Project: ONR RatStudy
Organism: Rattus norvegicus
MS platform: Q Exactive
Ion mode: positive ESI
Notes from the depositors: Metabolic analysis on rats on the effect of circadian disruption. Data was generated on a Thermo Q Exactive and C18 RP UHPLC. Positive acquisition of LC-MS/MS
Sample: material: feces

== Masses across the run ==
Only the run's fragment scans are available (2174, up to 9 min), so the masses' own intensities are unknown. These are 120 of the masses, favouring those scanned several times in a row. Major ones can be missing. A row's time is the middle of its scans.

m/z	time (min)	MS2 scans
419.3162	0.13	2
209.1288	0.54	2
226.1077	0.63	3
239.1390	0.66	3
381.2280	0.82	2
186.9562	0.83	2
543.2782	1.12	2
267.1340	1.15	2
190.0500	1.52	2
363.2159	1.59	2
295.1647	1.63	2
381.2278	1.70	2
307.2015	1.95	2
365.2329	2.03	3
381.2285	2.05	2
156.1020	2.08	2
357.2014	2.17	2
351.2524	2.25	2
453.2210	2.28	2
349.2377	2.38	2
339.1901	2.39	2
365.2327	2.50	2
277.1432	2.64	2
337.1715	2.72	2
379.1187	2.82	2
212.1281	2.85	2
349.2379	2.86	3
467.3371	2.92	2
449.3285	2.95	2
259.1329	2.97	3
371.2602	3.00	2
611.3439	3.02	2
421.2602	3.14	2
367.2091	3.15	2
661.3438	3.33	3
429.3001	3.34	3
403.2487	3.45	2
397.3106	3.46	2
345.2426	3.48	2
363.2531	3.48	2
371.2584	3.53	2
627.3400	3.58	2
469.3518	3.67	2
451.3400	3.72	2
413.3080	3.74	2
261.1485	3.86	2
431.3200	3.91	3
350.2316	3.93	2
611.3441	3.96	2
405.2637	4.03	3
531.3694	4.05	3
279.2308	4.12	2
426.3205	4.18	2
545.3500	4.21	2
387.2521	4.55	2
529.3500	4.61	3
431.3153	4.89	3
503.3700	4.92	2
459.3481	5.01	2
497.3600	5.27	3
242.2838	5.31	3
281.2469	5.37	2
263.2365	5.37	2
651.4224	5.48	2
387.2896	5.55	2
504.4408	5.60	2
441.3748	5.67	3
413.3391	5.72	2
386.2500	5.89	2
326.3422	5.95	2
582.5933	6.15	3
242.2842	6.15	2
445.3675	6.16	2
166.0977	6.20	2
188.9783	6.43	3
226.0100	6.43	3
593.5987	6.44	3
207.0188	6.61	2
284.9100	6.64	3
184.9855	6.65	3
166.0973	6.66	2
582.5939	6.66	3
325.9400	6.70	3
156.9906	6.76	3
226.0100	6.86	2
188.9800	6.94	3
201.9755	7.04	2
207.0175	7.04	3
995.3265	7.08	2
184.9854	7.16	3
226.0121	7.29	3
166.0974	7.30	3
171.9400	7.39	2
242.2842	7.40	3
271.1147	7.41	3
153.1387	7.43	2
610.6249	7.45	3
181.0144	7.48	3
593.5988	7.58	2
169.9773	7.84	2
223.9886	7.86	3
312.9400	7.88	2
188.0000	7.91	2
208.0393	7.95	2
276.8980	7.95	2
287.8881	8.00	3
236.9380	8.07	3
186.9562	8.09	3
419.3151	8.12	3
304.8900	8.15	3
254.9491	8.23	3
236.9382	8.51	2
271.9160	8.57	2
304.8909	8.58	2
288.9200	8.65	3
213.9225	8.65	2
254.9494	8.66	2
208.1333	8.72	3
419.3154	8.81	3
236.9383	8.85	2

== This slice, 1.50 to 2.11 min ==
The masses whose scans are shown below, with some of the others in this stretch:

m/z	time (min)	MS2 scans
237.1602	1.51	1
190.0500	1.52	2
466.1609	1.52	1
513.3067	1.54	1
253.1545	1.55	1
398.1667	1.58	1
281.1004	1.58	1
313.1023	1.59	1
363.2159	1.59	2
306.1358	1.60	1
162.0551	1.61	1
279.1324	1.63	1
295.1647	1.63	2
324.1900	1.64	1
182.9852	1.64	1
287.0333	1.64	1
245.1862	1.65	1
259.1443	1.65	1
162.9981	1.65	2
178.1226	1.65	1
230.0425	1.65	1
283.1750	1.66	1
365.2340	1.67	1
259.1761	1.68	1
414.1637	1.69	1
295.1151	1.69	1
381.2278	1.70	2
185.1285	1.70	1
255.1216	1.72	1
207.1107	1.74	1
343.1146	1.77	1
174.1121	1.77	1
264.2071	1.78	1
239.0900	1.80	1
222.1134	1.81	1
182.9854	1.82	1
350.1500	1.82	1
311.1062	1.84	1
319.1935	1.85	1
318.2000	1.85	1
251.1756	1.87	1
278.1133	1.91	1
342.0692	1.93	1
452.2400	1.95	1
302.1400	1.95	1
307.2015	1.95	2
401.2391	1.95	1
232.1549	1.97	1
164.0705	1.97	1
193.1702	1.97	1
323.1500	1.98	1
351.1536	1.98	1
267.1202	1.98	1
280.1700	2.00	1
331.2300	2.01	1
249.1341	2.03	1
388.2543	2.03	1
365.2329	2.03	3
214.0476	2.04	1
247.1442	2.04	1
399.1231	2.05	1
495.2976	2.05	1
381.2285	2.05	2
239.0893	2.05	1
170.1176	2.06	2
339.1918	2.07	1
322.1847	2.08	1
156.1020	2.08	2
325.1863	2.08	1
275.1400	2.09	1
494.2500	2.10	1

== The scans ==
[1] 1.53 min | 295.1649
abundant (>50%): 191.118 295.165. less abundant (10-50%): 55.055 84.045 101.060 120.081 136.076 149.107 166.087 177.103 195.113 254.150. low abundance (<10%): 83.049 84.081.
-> [M+H]+ of C15H22N2O4; probably H-Tyr-Leu-OH, CC(C)CC(NC(=O)C(N)Cc1ccc(O)cc1)C(=O)O or a near isomer. Class: Carboxylic acids and derivatives.
Peaks:
  295.165 C15H23N2O4+ precursor
  195.113 C10H15N2O2+
  191.118 C11H15N2O+
  177.103 C10H13N2O+
  166.087 C9H12NO2+
  149.107 C9H13N2+
  136.076 C8H10NO+
  120.081 C8H10N+
  101.060 C5H9O2+
  84.081 C5H10N+
  84.045 C4H6NO+
  83.049 C5H7O+
  55.055 C4H7+

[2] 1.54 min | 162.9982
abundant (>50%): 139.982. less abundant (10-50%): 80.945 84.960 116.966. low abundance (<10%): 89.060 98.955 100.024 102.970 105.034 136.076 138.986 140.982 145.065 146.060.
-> Likely inorganic or metal-containing ion.

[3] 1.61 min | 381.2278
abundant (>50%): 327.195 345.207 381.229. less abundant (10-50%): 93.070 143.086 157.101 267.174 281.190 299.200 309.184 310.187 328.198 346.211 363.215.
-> Neutral losses: 2 H2O to 345.207, 3 H2O to 327.195. By mass alone: 157.101 C12H13+, 143.086 C11H11+, 93.070 C7H9+. Tentative formulas, best first: C22H29N4O2+, score 0.28.

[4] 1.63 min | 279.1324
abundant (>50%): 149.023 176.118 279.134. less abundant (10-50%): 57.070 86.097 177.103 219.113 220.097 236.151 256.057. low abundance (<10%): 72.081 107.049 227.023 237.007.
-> Tentative composition C14H19N2O4+. The call may need more than this one scan.
Peaks:
  279.134 C14H19N2O4+ precursor
  220.097 C12H14NO3+ (C2H5NO lost)
  219.113 C12H15N2O2+ (C2H4O2 lost)
  177.103 C10H13N2O+
  149.023 C8H5O3+
  107.049 C7H7O+
  86.097 C5H12N+
  72.081 C4H10N+
  57.070 C4H9+
Possible structures for C14H18N2O4 [M+H]+ (probability):
  alpha-ribazole, Cc1cc2ncn(C3OC(CO)C(O)C3O)c2cc1C (0.42)
  something else (0.58)

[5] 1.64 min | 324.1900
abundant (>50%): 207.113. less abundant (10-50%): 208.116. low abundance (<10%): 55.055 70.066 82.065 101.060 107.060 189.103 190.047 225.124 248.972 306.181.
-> Tentative composition C16H26N3O4+.
Peaks:
  306.181 C16H24N3O3+ (H2O lost)
  207.113 C11H15N2O2+
  189.103 C11H13N2O+
  101.060 C5H9O2+

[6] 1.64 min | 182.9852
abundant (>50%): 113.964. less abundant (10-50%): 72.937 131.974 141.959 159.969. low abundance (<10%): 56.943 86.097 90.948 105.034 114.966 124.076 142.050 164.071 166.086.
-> Likely inorganic or metal-containing ion.

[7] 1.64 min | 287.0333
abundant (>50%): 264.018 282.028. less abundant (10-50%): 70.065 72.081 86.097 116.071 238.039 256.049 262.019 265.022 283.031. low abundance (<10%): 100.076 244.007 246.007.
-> By mass alone: 86.097 C5H12N+, 72.081 C4H10N+, 70.065 C4H8N+. Commonly read as 70.065 (proline immonium), though other structures fit.

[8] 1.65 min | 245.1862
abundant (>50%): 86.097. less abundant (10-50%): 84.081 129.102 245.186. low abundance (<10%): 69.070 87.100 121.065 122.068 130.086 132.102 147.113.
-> Tentative: Leucylleucine (C12H24N2O3, [M+H]+), CC(C)CC(N)C(=O)NC(CC(C)C)C(=O)O, or a close isomer. Ambiguous: H-Leu-Ile-OH (CCC(C)C(NC(=O)C(N)CC(C)C)C(=O)O) fits too. Class: Carboxylic acids and derivatives.
Peaks:
  245.186 C12H25N2O3+ precursor
  132.102 C6H14NO2+
  129.102 C6H13N2O+
  86.097 C5H12N+
  84.081 C5H10N+

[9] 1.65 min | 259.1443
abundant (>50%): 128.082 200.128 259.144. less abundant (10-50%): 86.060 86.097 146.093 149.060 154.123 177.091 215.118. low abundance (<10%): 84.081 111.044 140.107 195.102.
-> By mass alone: 86.097 C5H12N+, 86.060 C4H8NO+, 84.081 C5H10N+. Commonly read as 86.097 (leucine or isoleucine immonium), though other structures fit.

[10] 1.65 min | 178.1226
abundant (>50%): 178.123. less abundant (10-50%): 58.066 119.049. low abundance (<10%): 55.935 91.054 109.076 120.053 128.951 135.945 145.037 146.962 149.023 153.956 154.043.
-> Tentatively trimethyl(phenacyl)azanium, C[N+](C)(C)CC(=O)c1ccccc1 (C11H16NO, [M]+).
Peaks:
  178.123 C11H16NO+ precursor
  119.049 C8H7O+ (C3H9N lost)
  91.054 C7H7+ (C4H9NO lost)
  58.066 C3H8N+
Possible structures for C11H16NO [M]+ (probability):
  trimethyl(phenacyl)azanium, C[N+](C)(C)CC(=O)c1ccccc1 (0.61)
  something else (0.39)

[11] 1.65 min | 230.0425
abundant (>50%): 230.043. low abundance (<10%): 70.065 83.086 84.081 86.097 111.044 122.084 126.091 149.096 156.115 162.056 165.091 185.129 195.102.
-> Composition C10H9NNaO4+; not identified further. This ion alone may not settle the call.

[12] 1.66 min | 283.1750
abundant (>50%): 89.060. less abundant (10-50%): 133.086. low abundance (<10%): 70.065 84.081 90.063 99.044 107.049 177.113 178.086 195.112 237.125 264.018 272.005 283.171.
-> Likely Hexaethylene glycol, OCCOCCOCCOCCOCCOCCO (C12H26O7, [M+H]+). Class: Organooxygen compounds.
Peaks:
  177.113 C8H17O4+ from *CCOCCOCCOCCO
  99.044 C5H7O2+
  89.060 C4H9O2+ from *CCOCCO
Possible structures for C12H26O7 [M+H]+ (probability):
  Hexaethylene glycol, OCCOCCOCCOCCOCCOCCO (0.90)
  something else (0.10)

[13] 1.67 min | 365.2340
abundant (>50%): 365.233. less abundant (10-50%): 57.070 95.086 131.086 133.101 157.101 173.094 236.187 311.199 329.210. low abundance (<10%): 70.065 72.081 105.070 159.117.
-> By mass alone: 159.117 C12H15+, 157.101 C12H13+, 131.086 C10H11+, 105.070 C8H9+, 95.086 C7H11+, 72.081 C4H10N+, 70.065 C4H8N+, 57.070 C4H9+. Commonly read as 70.065 (proline immonium), though other structures fit.

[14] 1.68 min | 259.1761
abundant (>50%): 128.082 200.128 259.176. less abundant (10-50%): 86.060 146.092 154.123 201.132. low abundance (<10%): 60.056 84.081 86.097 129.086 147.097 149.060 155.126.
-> C11H23N4O3+; most likely C11H22N4O3 as [M+H]+. No structure assigned. Class: Carboxylic acids and derivatives.
Peaks:
  259.176 C11H23N4O3+ precursor
  200.128 C10H18NO3+ (CH5N3 lost)
  154.123 C9H16NO+
  146.092 C5H12N3O2+
  128.082 C5H10N3O+
  86.097 C5H12N+
  86.060 C4H8NO+

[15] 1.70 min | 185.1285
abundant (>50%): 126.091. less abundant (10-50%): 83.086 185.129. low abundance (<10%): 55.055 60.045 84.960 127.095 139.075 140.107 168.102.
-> Composition C9H17N2O2+; not identified further.
Peaks:
  185.129 C9H17N2O2+ precursor
  168.102 C9H14NO2+ (NH3 lost)
  140.107 C8H14NO+ (CH3NO lost)
  126.091 C7H12NO+ (C2H5NO lost)
  83.086 C6H11+
  55.055 C4H7+

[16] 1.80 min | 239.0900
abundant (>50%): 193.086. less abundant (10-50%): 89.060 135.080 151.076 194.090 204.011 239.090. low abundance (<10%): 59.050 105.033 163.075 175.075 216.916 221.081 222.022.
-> C12H15O5+; most likely C12H14O5 as [M+H]+. No structure assigned. A better scan would help confirm this.
Peaks:
  239.090 C12H15O5+ precursor
  221.081 C12H13O4+ (H2O lost)
  193.086 C11H13O3+ (CH2O2 lost)
  175.075 C11H11O2+ (CH2O2 + H2O lost)
  163.075 C10H11O2+ (C2H4O3 lost)
  151.076 C9H11O2+ (C3H4O3 lost)
  135.080 C9H11O+
  105.033 C7H5O+
  89.060 C4H9O2+
  59.050 C3H7O+

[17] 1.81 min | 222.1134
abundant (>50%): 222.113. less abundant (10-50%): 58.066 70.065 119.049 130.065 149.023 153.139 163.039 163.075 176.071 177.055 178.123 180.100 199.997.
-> C12H16NO3+; most likely C12H15NO3 as [M+H]+. No structure assigned. A better scan would help confirm this.
Peaks:
  222.113 C12H16NO3+ precursor
  178.123 C11H16NO+ (CO2 lost)
  177.055 C10H9O3+ (C2H7N lost)
  176.071 C10H10NO2+ (C2H6O lost)
  163.075 C10H11O2+ (C2H5NO lost)
  163.039 C9H7O3+ (C3H9N lost)
  149.023 C8H5O3+ (C4H11N lost)
  130.065 C9H8N+ (C3H8O3 lost)
  119.049 C8H7O+
  70.065 C4H8N+
  58.066 C3H8N+

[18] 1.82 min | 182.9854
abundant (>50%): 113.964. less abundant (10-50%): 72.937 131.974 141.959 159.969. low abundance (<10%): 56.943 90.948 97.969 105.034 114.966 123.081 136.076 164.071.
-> Likely inorganic or metal-containing ion.

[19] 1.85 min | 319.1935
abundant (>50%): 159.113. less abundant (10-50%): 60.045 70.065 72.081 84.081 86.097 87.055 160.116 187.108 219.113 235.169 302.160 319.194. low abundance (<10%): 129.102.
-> By mass alone: 87.055 C3H7N2O+, 86.097 C5H12N+, 84.081 C5H10N+, 72.081 C4H10N+, 70.065 C4H8N+, 60.045 C2H6NO+. Commonly read as 86.097 (leucine or isoleucine immonium), though other structures fit.

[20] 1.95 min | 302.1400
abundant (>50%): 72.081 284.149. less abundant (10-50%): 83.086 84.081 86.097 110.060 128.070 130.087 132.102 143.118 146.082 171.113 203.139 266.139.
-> By mass alone: 86.097 C5H12N+, 84.081 C5H10N+, 83.086 C6H11+, 72.081 C4H10N+. Commonly read as 86.097 (leucine or isoleucine immonium), 84.081 (lysine or pipecolate immonium), though other structures fit.

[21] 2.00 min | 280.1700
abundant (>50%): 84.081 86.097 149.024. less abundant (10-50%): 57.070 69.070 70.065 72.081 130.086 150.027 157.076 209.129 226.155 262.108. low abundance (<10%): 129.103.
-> By mass alone: 86.097 C5H12N+, 84.081 C5H10N+, 72.081 C4H10N+, 70.065 C4H8N+, 69.070 C5H9+, 57.070 C4H9+. Commonly read as 86.097 (leucine or isoleucine immonium), 84.081 (lysine or pipecolate immonium), 70.065 (proline immonium), though other structures fit.

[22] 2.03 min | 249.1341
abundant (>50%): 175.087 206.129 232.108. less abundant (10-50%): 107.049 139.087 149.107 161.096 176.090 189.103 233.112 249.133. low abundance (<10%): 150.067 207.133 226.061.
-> Formula C12H16N4O2 ([M+H]+), rings plus double bonds: 7. No structure assigned.
Peaks:
  249.133 C12H17N4O2+ precursor
  232.108 C12H14N3O2+ (NH3 lost)
  206.129 C11H16N3O+ (HNCO lost)
  189.103 C11H13N2O+ (CH4N2O lost)
  175.087 C10H11N2O+ (C2H6N2O lost)
  149.107 C9H13N2+
  139.087 C7H11N2O+
  107.049 C7H7O+

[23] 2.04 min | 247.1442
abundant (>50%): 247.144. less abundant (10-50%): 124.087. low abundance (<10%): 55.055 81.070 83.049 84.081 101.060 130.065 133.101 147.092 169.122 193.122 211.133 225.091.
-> Composition C14H19N2O2+; not identified further. A better scan would help confirm this.
Peaks:
  247.144 C14H19N2O2+ precursor
  193.122 C12H17O2+ (C2H2N2 lost)
  169.122 C10H17O2+ (C4H2N2 lost)
  147.092 C9H11N2+
  130.065 C9H8N+
  101.060 C5H9O2+
  84.081 C5H10N+
  83.049 C5H7O+
  81.070 C6H9+
  55.055 C4H7+

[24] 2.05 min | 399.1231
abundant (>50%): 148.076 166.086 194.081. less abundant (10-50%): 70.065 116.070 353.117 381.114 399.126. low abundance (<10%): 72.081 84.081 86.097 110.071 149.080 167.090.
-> Neutral losses: H2O to 381.114, CH2O2 to 353.117. By mass alone: 116.070 C5H10NO2+, 86.097 C5H12N+, 84.081 C5H10N+, 72.081 C4H10N+, 70.065 C4H8N+. Tentative formulas, best first: C17H23N2O7S+, score 0.17.

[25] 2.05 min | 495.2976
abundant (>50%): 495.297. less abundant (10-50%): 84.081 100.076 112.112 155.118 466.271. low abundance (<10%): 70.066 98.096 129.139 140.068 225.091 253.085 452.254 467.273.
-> C28H39N4O4+; most likely C28H38N4O4 as [M+H]+. No structure assigned. Class: Macrolactams.
Peaks:
  495.297 C28H39N4O4+ precursor
  466.271 C27H36N3O4+ (CH3N lost)
  452.254 C26H34N3O4+ (C2H5N lost)
  253.085 C16H13O3+
  225.091 C15H13O2+
  155.118 C8H15N2O+
  129.139 C7H17N2+
  112.112 C7H14N+
  100.076 C5H10NO+
  98.096 C6H12N+
  84.081 C5H10N+
  70.066 C4H8N+
Possible structures for C28H38N4O4 [M+H]+ (probability):
  O=C1CC2NCCCNCCCCN(CCCN1)C(=O)CCc1ccc(O)c(c1)Oc1ccc2cc1 (in silico) (0.17)
  O=C1CC2NCCCNCCCCN(CCCN1)C(=O)C(Cc1ccc(O)cc1)c1cc2ccc1O (in silico) (0.03)
  something else (0.80)

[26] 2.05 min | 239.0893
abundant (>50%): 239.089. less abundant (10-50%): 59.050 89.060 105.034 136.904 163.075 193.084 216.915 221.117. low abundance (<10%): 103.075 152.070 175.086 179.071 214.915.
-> Neutral losses: CH2O2 to 193.084. By mass alone: 89.060 C4H9O2+, 59.050 C3H7O+. Commonly read as 89.060 (polyethylene glycol unit), though other structures fit.

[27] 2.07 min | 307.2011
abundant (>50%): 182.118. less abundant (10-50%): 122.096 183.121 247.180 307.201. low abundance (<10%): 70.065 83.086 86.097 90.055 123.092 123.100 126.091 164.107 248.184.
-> Tentative composition C17H27N2O3+.
Peaks:
  307.201 C17H27N2O3+ precursor
  247.180 C15H23N2O+ (C2H4O2 lost)
  182.118 C10H16NO2+
  164.107 C10H14NO+
  126.091 C7H12NO+
  122.096 C8H12N+
  83.086 C6H11+

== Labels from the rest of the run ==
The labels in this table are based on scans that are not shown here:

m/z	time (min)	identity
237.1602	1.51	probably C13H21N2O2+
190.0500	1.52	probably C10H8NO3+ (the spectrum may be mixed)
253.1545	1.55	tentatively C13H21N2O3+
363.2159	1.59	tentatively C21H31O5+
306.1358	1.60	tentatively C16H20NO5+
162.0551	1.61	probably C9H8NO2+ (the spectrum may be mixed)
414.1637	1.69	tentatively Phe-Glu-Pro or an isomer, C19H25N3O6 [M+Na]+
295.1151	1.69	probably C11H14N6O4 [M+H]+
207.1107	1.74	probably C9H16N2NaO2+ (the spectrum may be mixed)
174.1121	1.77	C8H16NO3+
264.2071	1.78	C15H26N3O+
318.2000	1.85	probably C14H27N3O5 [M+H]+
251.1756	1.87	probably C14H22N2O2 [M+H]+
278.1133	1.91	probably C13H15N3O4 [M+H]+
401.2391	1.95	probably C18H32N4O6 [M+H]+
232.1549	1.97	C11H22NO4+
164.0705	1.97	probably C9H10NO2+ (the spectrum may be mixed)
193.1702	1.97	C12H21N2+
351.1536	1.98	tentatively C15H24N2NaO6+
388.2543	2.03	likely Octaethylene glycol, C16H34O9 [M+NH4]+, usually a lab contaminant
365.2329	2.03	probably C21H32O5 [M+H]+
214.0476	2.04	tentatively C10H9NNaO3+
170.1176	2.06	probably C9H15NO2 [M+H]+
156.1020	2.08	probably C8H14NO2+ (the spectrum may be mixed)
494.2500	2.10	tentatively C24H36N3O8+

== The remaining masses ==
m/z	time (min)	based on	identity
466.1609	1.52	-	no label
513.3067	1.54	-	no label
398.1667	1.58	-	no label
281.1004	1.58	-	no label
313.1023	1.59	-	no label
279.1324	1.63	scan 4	tentatively C14H19N2O4+
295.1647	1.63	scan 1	likely H-Tyr-Leu-OH or an isomer, C15H22N2O4 [M+H]+
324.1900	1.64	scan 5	tentatively C16H26N3O4+
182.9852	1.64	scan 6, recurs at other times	probably an inorganic or metal-containing ion (perhaps background, or a peak's tail)
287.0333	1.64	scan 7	no label
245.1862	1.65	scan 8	tentatively Leucylleucine or an isomer, C12H24N2O3 [M+H]+
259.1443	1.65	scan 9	no label
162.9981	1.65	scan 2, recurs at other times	probably an inorganic or metal-containing ion (perhaps background, or a peak's tail)
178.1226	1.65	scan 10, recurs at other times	tentatively trimethyl(phenacyl)azanium, C11H16NO [M]+ (perhaps background, or a peak's tail)
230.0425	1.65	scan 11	probably C10H9NNaO4+
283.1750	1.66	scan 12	likely Hexaethylene glycol, C12H26O7 [M+H]+, usually a lab contaminant
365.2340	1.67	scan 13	no label
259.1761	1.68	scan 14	probably C11H22N4O3 [M+H]+
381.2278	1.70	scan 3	no label
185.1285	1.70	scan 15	C9H17N2O2+
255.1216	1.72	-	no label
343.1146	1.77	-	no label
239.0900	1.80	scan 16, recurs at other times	probably C12H14O5 [M+H]+ (perhaps background, or a peak's tail)
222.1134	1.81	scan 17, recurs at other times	probably C12H15NO3 [M+H]+ (perhaps background, or a peak's tail)
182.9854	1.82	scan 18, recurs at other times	probably an inorganic or metal-containing ion (perhaps background, or a peak's tail)
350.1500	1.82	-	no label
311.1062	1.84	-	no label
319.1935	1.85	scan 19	no label
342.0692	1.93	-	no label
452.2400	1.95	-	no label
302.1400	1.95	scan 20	no label
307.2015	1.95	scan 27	tentatively C17H27N2O3+
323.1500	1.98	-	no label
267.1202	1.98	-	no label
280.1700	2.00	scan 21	no label
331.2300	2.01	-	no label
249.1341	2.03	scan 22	probably C12H16N4O2 [M+H]+
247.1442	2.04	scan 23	probably C14H19N2O2+
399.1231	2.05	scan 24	no label
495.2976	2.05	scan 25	probably C28H38N4O4 [M+H]+
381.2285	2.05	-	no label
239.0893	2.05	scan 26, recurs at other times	no label (perhaps background, or a peak's tail)
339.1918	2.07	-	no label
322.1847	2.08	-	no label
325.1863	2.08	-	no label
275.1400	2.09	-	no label